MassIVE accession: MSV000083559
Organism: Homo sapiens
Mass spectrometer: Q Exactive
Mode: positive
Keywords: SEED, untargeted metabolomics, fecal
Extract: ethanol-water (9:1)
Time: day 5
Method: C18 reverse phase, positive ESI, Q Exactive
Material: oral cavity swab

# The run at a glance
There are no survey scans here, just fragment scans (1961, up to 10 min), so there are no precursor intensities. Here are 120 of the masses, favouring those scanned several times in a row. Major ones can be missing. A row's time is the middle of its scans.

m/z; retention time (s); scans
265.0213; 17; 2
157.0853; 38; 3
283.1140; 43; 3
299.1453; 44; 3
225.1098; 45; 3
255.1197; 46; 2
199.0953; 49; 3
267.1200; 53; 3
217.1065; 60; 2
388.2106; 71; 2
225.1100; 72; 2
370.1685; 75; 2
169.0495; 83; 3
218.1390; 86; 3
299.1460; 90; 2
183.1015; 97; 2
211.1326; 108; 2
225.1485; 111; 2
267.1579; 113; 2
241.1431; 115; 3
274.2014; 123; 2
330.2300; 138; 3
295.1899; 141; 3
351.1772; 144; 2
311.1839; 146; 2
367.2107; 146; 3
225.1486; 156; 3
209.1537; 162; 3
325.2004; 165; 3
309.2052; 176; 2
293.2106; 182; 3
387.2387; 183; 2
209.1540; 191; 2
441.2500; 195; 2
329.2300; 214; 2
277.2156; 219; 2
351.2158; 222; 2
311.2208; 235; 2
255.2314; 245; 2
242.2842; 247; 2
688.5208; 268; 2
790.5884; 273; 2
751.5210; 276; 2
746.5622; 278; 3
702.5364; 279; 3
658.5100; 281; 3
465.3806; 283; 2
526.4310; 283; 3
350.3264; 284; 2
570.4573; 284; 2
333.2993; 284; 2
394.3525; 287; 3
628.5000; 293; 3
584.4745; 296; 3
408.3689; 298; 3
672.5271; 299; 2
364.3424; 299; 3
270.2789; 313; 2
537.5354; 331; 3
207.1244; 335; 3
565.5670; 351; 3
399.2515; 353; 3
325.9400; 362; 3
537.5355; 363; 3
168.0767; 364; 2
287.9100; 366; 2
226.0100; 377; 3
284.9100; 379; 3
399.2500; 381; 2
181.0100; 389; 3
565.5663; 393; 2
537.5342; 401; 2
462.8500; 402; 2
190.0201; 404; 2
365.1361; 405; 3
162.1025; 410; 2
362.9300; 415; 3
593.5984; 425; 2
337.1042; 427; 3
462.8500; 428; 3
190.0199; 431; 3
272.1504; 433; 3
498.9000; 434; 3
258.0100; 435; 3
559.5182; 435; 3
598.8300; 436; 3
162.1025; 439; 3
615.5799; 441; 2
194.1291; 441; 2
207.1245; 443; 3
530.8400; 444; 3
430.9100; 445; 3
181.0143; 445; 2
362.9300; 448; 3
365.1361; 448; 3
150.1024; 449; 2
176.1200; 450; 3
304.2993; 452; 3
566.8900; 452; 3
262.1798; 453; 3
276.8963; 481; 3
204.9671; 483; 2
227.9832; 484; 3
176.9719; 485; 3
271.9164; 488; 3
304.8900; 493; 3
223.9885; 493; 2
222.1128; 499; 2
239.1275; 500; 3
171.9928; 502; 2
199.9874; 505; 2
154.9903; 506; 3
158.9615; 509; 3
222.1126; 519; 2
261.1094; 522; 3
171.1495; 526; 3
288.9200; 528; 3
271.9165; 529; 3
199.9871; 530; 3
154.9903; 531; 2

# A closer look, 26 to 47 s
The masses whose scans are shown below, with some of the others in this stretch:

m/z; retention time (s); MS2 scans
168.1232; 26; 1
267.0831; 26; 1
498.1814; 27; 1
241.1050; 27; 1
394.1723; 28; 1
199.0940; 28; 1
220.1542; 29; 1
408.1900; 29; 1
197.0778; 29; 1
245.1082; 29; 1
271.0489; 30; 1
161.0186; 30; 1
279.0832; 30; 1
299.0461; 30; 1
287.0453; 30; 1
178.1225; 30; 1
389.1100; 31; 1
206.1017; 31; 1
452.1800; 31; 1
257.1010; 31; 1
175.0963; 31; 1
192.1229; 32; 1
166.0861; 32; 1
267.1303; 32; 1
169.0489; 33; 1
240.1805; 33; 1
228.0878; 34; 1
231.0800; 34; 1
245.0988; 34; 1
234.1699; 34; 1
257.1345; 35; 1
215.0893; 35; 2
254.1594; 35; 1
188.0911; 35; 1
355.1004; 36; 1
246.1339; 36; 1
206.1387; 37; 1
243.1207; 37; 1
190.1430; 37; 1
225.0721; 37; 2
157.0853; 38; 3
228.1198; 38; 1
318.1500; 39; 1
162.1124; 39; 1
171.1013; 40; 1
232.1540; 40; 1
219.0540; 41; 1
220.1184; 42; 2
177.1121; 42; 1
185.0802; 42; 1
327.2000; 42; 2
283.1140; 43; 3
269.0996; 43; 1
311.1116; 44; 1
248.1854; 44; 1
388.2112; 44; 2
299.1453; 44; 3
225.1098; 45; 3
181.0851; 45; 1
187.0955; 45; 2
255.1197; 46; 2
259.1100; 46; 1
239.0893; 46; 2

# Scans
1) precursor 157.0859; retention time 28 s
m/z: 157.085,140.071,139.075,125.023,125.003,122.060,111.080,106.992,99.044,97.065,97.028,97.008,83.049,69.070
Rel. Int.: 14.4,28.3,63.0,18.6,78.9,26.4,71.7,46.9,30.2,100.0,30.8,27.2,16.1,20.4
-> Likely formula C8H12O3 ([M+H]+, ion C8H13O3+).
Ranked candidates for C8H12O3 [M+H]+:
- 6-(2-oxopropyl)oxan-2-one, CC(=O)CC1CCCC(=O)O1: 0.04
- 5-butanoyloxolan-2-one, CCCC(=O)C1CCC(=O)O1: 0.04
- 3-(3-oxobutyl)oxolan-2-one, CC(=O)CCC1CCOC1=O: 0.03
- something else: 0.89
Fragment ions:
- 157.085 precursor
- 139.075 C8H11O2+ loss of H2O
- 111.080 C7H11O+ loss of CH2O2
- 99.044 C5H7O2+ loss of C3H6O
- 97.065 C6H9O+ loss of C2H4O2
- 97.028 C5H5O2+ loss of C3H8O
- 83.049 C5H7O+ loss of C3H6O2
- 69.070 C5H9+ loss of C3H4O3

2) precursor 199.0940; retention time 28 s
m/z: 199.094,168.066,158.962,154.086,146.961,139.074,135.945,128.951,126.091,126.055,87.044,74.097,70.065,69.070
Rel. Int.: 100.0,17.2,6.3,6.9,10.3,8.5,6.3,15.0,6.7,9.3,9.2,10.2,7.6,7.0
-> Losses from the precursor: C2H4O2 to 139.074. By mass alone: 87.044 C4H7O2+, 70.065 C4H8N+, 69.070 C5H9+. Commonly read as 70.065 (proline immonium), though other structures fit.

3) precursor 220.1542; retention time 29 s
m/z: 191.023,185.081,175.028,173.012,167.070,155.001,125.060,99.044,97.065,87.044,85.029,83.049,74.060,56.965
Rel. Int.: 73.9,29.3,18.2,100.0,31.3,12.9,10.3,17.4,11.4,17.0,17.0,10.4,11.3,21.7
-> The ion is C10H22NO4+. This scan alone may not settle the call. Some main peaks are unassigned, so the spectrum may be mixed.

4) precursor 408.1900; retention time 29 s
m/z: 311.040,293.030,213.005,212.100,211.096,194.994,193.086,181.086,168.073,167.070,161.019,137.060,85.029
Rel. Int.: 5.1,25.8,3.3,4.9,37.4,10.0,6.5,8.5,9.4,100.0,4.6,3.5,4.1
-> Tentatively COc1cc(CC(O)CO)cc(OC)c1OC1OC(CO)C(O)C(O)C1O or a related isomer (C17H26O10, [M+NH4]+).
Fragment ions:
- 211.096 C11H15O4+
- 193.086 C11H13O3+
- 181.086 C10H13O3+
- 167.070 C9H11O3+
- 85.029 C4H5O2+

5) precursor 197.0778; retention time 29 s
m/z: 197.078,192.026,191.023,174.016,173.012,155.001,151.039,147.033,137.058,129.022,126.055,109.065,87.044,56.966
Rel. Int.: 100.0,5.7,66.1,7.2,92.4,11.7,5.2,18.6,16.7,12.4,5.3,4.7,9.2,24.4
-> Ion formula probably C8H14NaO4+. This scan alone may not settle the call. Some main peaks are unassigned, so the spectrum may be mixed.

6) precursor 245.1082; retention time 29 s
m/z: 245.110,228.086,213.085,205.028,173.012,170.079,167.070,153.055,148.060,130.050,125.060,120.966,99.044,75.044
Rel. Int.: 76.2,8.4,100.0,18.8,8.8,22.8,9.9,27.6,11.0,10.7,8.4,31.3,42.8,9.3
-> No annotation.

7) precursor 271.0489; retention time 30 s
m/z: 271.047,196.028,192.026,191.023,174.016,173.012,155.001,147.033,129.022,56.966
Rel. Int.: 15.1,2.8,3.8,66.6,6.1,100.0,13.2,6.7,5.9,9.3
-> Likely metal adduct ion.

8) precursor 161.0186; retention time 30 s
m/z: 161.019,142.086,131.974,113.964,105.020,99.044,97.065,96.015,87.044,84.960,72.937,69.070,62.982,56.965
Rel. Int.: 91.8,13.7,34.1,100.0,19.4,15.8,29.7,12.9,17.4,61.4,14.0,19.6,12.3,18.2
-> Unassigned.

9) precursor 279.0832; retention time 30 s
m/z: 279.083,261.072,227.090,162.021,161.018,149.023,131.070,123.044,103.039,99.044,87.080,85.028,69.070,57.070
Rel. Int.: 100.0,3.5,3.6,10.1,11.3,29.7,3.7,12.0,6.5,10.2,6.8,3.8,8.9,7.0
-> Ion formula probably C12H16NaO6+. This scan alone may not settle the call.
Ranked candidates for C12H16O6 [M+Na]+:
- phenylglucoside, OCC1OC(Oc2ccccc2)C(O)C(O)C1O: 0.18
- 2-(hydroxymethyl)-5-(4-methoxyphenoxy)oxolane-3,4-diol, COc1ccc(OC2OC(CO)C(O)C2O)cc1: 0.04
- 2-(hydroxymethyl)-5-(2-methoxyphenoxy)oxolane-3,4-diol, COc1ccccc1OC1OC(CO)C(O)C1O: 0.03
- something else: 0.75
Fragment ions:
- 279.083 precursor
- 149.023 C8H5O3+
- 131.070 C6H11O3+
- 123.044 C7H7O2+
- 103.039 C4H7O3+
- 99.044 C5H7O2+
- 87.080 C5H11O+
- 85.028 C4H5O2+
- 69.070 C5H9+
- 57.070 C4H9+

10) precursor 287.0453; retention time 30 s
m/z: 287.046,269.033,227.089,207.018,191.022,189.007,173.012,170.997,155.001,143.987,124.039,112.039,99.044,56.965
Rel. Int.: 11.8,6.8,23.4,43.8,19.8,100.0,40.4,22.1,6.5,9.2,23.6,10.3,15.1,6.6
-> Candidate ion formulas, none certain: C9H11N4O5S+ 0.09. By mass alone: 112.039 C5H6NO2+.

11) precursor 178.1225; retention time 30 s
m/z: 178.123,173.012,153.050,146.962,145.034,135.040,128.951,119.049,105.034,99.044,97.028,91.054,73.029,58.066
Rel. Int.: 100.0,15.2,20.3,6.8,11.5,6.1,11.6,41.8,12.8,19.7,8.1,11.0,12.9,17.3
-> Likely trimethyl(phenacyl)azanium, C[N+](C)(C)CC(=O)c1ccccc1 (C11H16NO, [M]+).

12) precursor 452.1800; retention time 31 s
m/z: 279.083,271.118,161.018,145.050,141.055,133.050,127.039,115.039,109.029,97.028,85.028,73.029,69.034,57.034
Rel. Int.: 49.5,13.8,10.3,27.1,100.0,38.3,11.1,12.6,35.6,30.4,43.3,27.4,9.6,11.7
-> Likely formula C18H26O12 ([M+NH4]+, ion C18H30NO12+). Class: Organooxygen compounds.
Fragment ions:
- 271.118 C13H19O6+
- 145.050 C6H9O4+
- 141.055 C7H9O3+
- 133.050 C5H9O4+
- 127.039 C6H7O3+
- 115.039 C5H7O3+
- 109.029 C6H5O2+
- 97.028 C5H5O2+
- 85.028 C4H5O2+
- 73.029 C3H5O2+
- 69.034 C4H5O+
- 57.034 C3H5O+

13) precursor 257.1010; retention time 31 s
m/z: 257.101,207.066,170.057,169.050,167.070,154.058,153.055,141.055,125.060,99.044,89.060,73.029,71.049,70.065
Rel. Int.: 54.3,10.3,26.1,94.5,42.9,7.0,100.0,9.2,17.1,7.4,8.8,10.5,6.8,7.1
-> Ion formula probably C12H17O6+.
Fragment ions:
- 257.101 precursor
- 207.066 C11H11O4+
- 170.057 C8H10O4+•
- 169.050 C8H9O4+ loss of C4H8O2
- 167.070 C9H11O3+ loss of C3H6O3
- 153.055 C8H9O3+
- 141.055 C7H9O3+
- 125.060 C7H9O2+
- 99.044 C5H7O2+
- 89.060 C4H9O2+
- 73.029 C3H5O2+
- 71.049 C4H7O+

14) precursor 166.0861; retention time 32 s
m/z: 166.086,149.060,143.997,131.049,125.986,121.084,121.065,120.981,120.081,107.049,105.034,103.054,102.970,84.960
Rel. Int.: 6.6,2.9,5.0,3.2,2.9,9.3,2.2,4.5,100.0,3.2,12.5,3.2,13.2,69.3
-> Likely Phenylalanine, NC(Cc1ccccc1)C(=O)O (C9H11NO2, [M+H]+).
Ranked candidates for C9H11NO2 [M+H]+:
- Phenylalanine, NC(Cc1ccccc1)C(=O)O: 0.83
- something else: 0.17
Fragment ions:
- 166.086 precursor
- 120.081 C8H10N+ phenylalanine immonium
- 105.034 C7H5O+ loss of C2H7NO

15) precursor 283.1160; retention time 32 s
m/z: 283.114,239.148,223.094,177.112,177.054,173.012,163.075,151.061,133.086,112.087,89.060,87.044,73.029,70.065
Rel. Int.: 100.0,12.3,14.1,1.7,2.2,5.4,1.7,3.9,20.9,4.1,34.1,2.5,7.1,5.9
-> Candidate ion formulas, none certain: C10H15N6O4+ 0.32. Losses from the precursor: C2H4O2 to 223.094. By mass alone: 112.087 C5H10N3+, 89.060 C4H9O2+, 87.044 C4H7O2+, 73.029 C3H5O2+, 70.065 C4H8N+. Commonly read as 89.060 (polyethylene glycol unit), 70.065 (proline immonium), though other structures fit.

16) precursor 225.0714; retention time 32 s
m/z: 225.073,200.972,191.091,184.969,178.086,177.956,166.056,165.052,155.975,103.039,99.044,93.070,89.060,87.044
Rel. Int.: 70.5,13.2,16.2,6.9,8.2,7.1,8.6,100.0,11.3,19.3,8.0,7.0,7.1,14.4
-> Ion formula probably C9H14NaO5+.
Fragment ions:
- 225.073 precursor
- 165.052 C7H10NaO3+ loss of C2H4O2
- 103.039 C4H7O3+
- 99.044 C5H7O2+
- 93.070 C7H9+
- 89.060 C4H9O2+
- 87.044 C4H7O2+

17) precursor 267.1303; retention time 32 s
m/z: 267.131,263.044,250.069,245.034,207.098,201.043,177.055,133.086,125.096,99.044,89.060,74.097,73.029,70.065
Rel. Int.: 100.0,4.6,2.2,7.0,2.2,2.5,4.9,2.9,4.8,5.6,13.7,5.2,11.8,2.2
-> By mass alone: 89.060 C4H9O2+, 74.097 C4H12N+, 73.029 C3H5O2+, 70.065 C4H8N+. Commonly read as 89.060 (polyethylene glycol unit), 70.065 (proline immonium), though other structures fit.

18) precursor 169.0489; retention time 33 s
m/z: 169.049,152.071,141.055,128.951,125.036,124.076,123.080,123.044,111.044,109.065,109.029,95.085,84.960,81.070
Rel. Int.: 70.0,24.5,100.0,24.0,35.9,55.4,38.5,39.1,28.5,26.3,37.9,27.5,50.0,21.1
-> Losses from the precursor: CO to 141.055, CH2O2 to 123.044, C2H4O2 to 109.029. By mass alone: 81.070 C6H9+.

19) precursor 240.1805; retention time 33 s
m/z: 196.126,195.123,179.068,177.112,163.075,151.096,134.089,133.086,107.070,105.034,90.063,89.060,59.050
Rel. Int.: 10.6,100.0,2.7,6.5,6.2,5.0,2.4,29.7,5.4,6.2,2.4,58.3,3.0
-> Likely 3,6,9,12-Tetraoxatetradecan-1-ol, CCOCCOCCOCCOCCO (C10H22O5, [M+NH4]+). Class: Organooxygen compounds.
Ranked candidates for C10H22O5 [M+NH4]+:
- 3,6,9,12-Tetraoxatetradecan-1-ol, CCOCCOCCOCCOCCO: 0.73
- something else: 0.27
Fragment ions:
- 195.123 C8H19O5+ loss of C2H7N
- 177.112 C8H17O4+
- 151.096 C6H15O4+ (piece *OCCOCCOCCO)
- 107.070 C4H11O3+ (piece *OCCOCCO)
- 89.060 C4H9O2+

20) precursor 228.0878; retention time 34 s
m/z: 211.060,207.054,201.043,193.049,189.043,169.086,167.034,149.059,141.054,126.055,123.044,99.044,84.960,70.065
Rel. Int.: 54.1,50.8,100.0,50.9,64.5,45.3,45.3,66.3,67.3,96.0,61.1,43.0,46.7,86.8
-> Ion formula probably C10H14NO5+. This scan alone may not settle the call.
Fragment ions:
- 211.060 C10H11O5+ loss of NH3
- 193.049 C10H9O4+ loss of H2O + NH3
- 169.086 C9H13O3+ loss of CHNO2
- 167.034 C8H7O4+ loss of C2H7NO
- 149.059 C9H9O2+ loss of CH5NO3
- 141.054 C7H9O3+ loss of C3H5NO2
- 126.055 C6H8NO2+
- 123.044 C7H7O2+
- 99.044 C5H7O2+
- 70.065 C4H8N+

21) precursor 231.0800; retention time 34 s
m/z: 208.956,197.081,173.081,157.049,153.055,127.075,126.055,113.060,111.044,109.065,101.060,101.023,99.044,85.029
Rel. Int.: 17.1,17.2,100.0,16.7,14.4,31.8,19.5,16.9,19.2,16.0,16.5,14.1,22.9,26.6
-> By mass alone: 101.023 C4H5O3+, 85.029 C4H5O2+.

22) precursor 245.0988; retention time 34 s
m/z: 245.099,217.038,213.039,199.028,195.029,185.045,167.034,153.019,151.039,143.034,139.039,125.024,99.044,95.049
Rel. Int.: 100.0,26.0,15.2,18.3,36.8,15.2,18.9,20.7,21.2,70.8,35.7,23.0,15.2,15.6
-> Ion formula probably C9H18NaO6+. This scan alone may not settle the call.

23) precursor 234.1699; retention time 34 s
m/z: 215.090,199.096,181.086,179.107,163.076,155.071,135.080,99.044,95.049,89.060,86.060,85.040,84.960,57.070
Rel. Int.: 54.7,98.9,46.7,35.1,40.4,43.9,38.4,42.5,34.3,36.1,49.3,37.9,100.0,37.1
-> Ion formula probably C11H24NO4+.

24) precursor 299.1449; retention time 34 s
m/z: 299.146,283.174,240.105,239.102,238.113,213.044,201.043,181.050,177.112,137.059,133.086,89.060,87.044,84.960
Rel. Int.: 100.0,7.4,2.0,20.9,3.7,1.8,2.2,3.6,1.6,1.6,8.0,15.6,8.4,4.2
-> Ion formula probably C13H24NaO6+. This scan alone may not settle the call.

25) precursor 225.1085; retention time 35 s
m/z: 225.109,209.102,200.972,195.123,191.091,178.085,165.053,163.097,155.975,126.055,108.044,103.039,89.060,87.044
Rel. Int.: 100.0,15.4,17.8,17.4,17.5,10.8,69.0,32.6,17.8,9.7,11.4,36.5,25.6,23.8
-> Likely formula C10H18O4 ([M+Na]+, ion C10H18NaO4+).
Fragment ions:
- 225.109 precursor
- 165.053 C7H10NaO3+ loss of C3H8O
- 163.097 C7H15O4+ loss of C3H3Na
- 103.039 C4H7O3+
- 89.060 C4H9O2+
- 87.044 C4H7O2+

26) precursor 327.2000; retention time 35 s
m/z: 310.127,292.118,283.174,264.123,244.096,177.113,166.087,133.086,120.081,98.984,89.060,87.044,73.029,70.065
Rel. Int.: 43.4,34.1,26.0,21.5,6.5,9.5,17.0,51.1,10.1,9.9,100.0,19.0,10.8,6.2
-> By mass alone: 120.081 C8H10N+, 89.060 C4H9O2+, 87.044 C4H7O2+, 73.029 C3H5O2+, 70.065 C4H8N+. Commonly read as 89.060 (polyethylene glycol unit), though other structures fit.

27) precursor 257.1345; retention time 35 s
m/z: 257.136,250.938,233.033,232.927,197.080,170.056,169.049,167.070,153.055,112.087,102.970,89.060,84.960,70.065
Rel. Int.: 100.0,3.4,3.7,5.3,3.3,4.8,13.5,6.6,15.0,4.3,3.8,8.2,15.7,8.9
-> By mass alone: 89.060 C4H9O2+. Commonly read as 89.060 (polyethylene glycol unit), though other structures fit.

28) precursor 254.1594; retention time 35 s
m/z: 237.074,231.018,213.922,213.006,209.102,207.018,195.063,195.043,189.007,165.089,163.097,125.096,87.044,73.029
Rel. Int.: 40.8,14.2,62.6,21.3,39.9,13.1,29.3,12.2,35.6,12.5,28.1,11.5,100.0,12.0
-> Likely formula C10H20O6 ([M+NH4]+, ion C10H24NO6+).

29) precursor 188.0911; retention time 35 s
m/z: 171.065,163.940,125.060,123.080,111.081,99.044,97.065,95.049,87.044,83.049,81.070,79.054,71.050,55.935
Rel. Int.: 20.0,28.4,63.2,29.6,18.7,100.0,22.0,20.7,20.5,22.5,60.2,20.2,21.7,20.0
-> [M+H]+ of C8H13NO4; best candidate, uncertain: 2-(4-oxopentanoylamino)propanoic acid, CC(=O)CCC(=O)NC(C)C(=O)O.
Ranked candidates for C8H13NO4 [M+H]+:
- 2-(4-oxopentanoylamino)propanoic acid, CC(=O)CCC(=O)NC(C)C(=O)O: 0.60
- something else: 0.40
Fragment ions:
- 171.065 C8H11O4+ loss of NH3
- 125.060 C7H9O2+ loss of CH5NO2
- 111.081 C7H11O+ loss of CH3NO3
- 99.044 C5H7O2+ loss of C3H7NO2
- 97.065 C6H9O+ loss of C2H5NO3
- 95.049 C6H7O+ loss of C2H7NO3
- 87.044 C4H7O2+
- 83.049 C5H7O+
- 81.070 C6H9+
- 79.054 C6H7+
- 71.050 C4H7O+

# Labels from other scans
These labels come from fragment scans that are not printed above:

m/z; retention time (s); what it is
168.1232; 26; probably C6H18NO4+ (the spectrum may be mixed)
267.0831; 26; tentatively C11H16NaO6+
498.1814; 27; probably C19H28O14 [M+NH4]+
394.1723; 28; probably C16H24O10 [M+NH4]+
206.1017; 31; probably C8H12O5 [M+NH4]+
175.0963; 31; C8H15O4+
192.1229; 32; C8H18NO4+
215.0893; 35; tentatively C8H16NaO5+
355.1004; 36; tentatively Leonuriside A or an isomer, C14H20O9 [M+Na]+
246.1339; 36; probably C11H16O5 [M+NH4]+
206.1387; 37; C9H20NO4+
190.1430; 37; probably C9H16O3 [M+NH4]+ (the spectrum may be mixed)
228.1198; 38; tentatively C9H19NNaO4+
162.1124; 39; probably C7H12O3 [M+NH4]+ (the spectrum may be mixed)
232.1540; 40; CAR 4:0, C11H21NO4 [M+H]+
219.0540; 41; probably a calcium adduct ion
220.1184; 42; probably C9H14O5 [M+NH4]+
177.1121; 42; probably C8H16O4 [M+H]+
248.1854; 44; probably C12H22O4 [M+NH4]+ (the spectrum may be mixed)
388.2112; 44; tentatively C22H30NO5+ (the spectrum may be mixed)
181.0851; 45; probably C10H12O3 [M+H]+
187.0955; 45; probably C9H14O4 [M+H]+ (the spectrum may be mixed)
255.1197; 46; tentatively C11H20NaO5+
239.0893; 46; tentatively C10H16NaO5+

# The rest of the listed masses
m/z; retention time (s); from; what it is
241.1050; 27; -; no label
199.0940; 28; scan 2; no label
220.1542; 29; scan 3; probably C10H22NO4+ (the spectrum may be mixed)
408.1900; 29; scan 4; tentatively COc1cc(CC(O)CO)cc(OC)c1OC1OC(CO)C(O)C(O)C1O or an isomer, C17H26O10 [M+NH4]+
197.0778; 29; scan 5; tentatively C8H14NaO4+ (the spectrum may be mixed)
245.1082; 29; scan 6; no label
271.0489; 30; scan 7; probably a metal adduct ion
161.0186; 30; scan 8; no label
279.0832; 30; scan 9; tentatively C12H16NaO6+
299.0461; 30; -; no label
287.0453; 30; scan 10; no label
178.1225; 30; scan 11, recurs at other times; likely trimethyl(phenacyl)azanium, C11H16NO [M]+ (perhaps background, or a peak's tail)
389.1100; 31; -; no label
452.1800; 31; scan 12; probably C18H26O12 [M+NH4]+
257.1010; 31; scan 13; tentatively C12H17O6+
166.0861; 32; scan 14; likely Phenylalanine, C9H11NO2 [M+H]+
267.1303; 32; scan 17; no label
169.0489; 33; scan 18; no label
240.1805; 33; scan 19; likely 3,6,9,12-Tetraoxatetradecan-1-ol, C10H22O5 [M+NH4]+, usually a lab contaminant
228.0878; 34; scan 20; tentatively C10H14NO5+
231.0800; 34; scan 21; no label
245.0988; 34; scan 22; tentatively C9H18NaO6+
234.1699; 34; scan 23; tentatively C11H24NO4+
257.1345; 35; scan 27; no label
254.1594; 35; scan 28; probably C10H20O6 [M+NH4]+
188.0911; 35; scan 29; tentatively 2-(4-oxopentanoylamino)propanoic acid, C8H13NO4 [M+H]+
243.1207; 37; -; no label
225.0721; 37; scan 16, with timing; probably [M+Na]+ of the molecule that gives 220.1184 (C9H14O5)
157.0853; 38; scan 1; probably C8H12O3 [M+H]+
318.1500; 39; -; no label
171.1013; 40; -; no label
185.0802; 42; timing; probably [M+H-H2O]+ of the molecule that gives 220.1184 (C9H14O5)
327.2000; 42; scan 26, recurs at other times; no label (perhaps background, or a peak's tail)
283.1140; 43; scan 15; no label
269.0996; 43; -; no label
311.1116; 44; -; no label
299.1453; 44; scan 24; tentatively C13H24NaO6+
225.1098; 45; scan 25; probably C10H18O4 [M+Na]+
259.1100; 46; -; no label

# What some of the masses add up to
- At 42 s, 3 masses probably come from one molecule, C9H14O5: 220.1184 [M+NH4]+, 225.0721 [M+Na]+ and 185.0802 [M+H-H2O]+.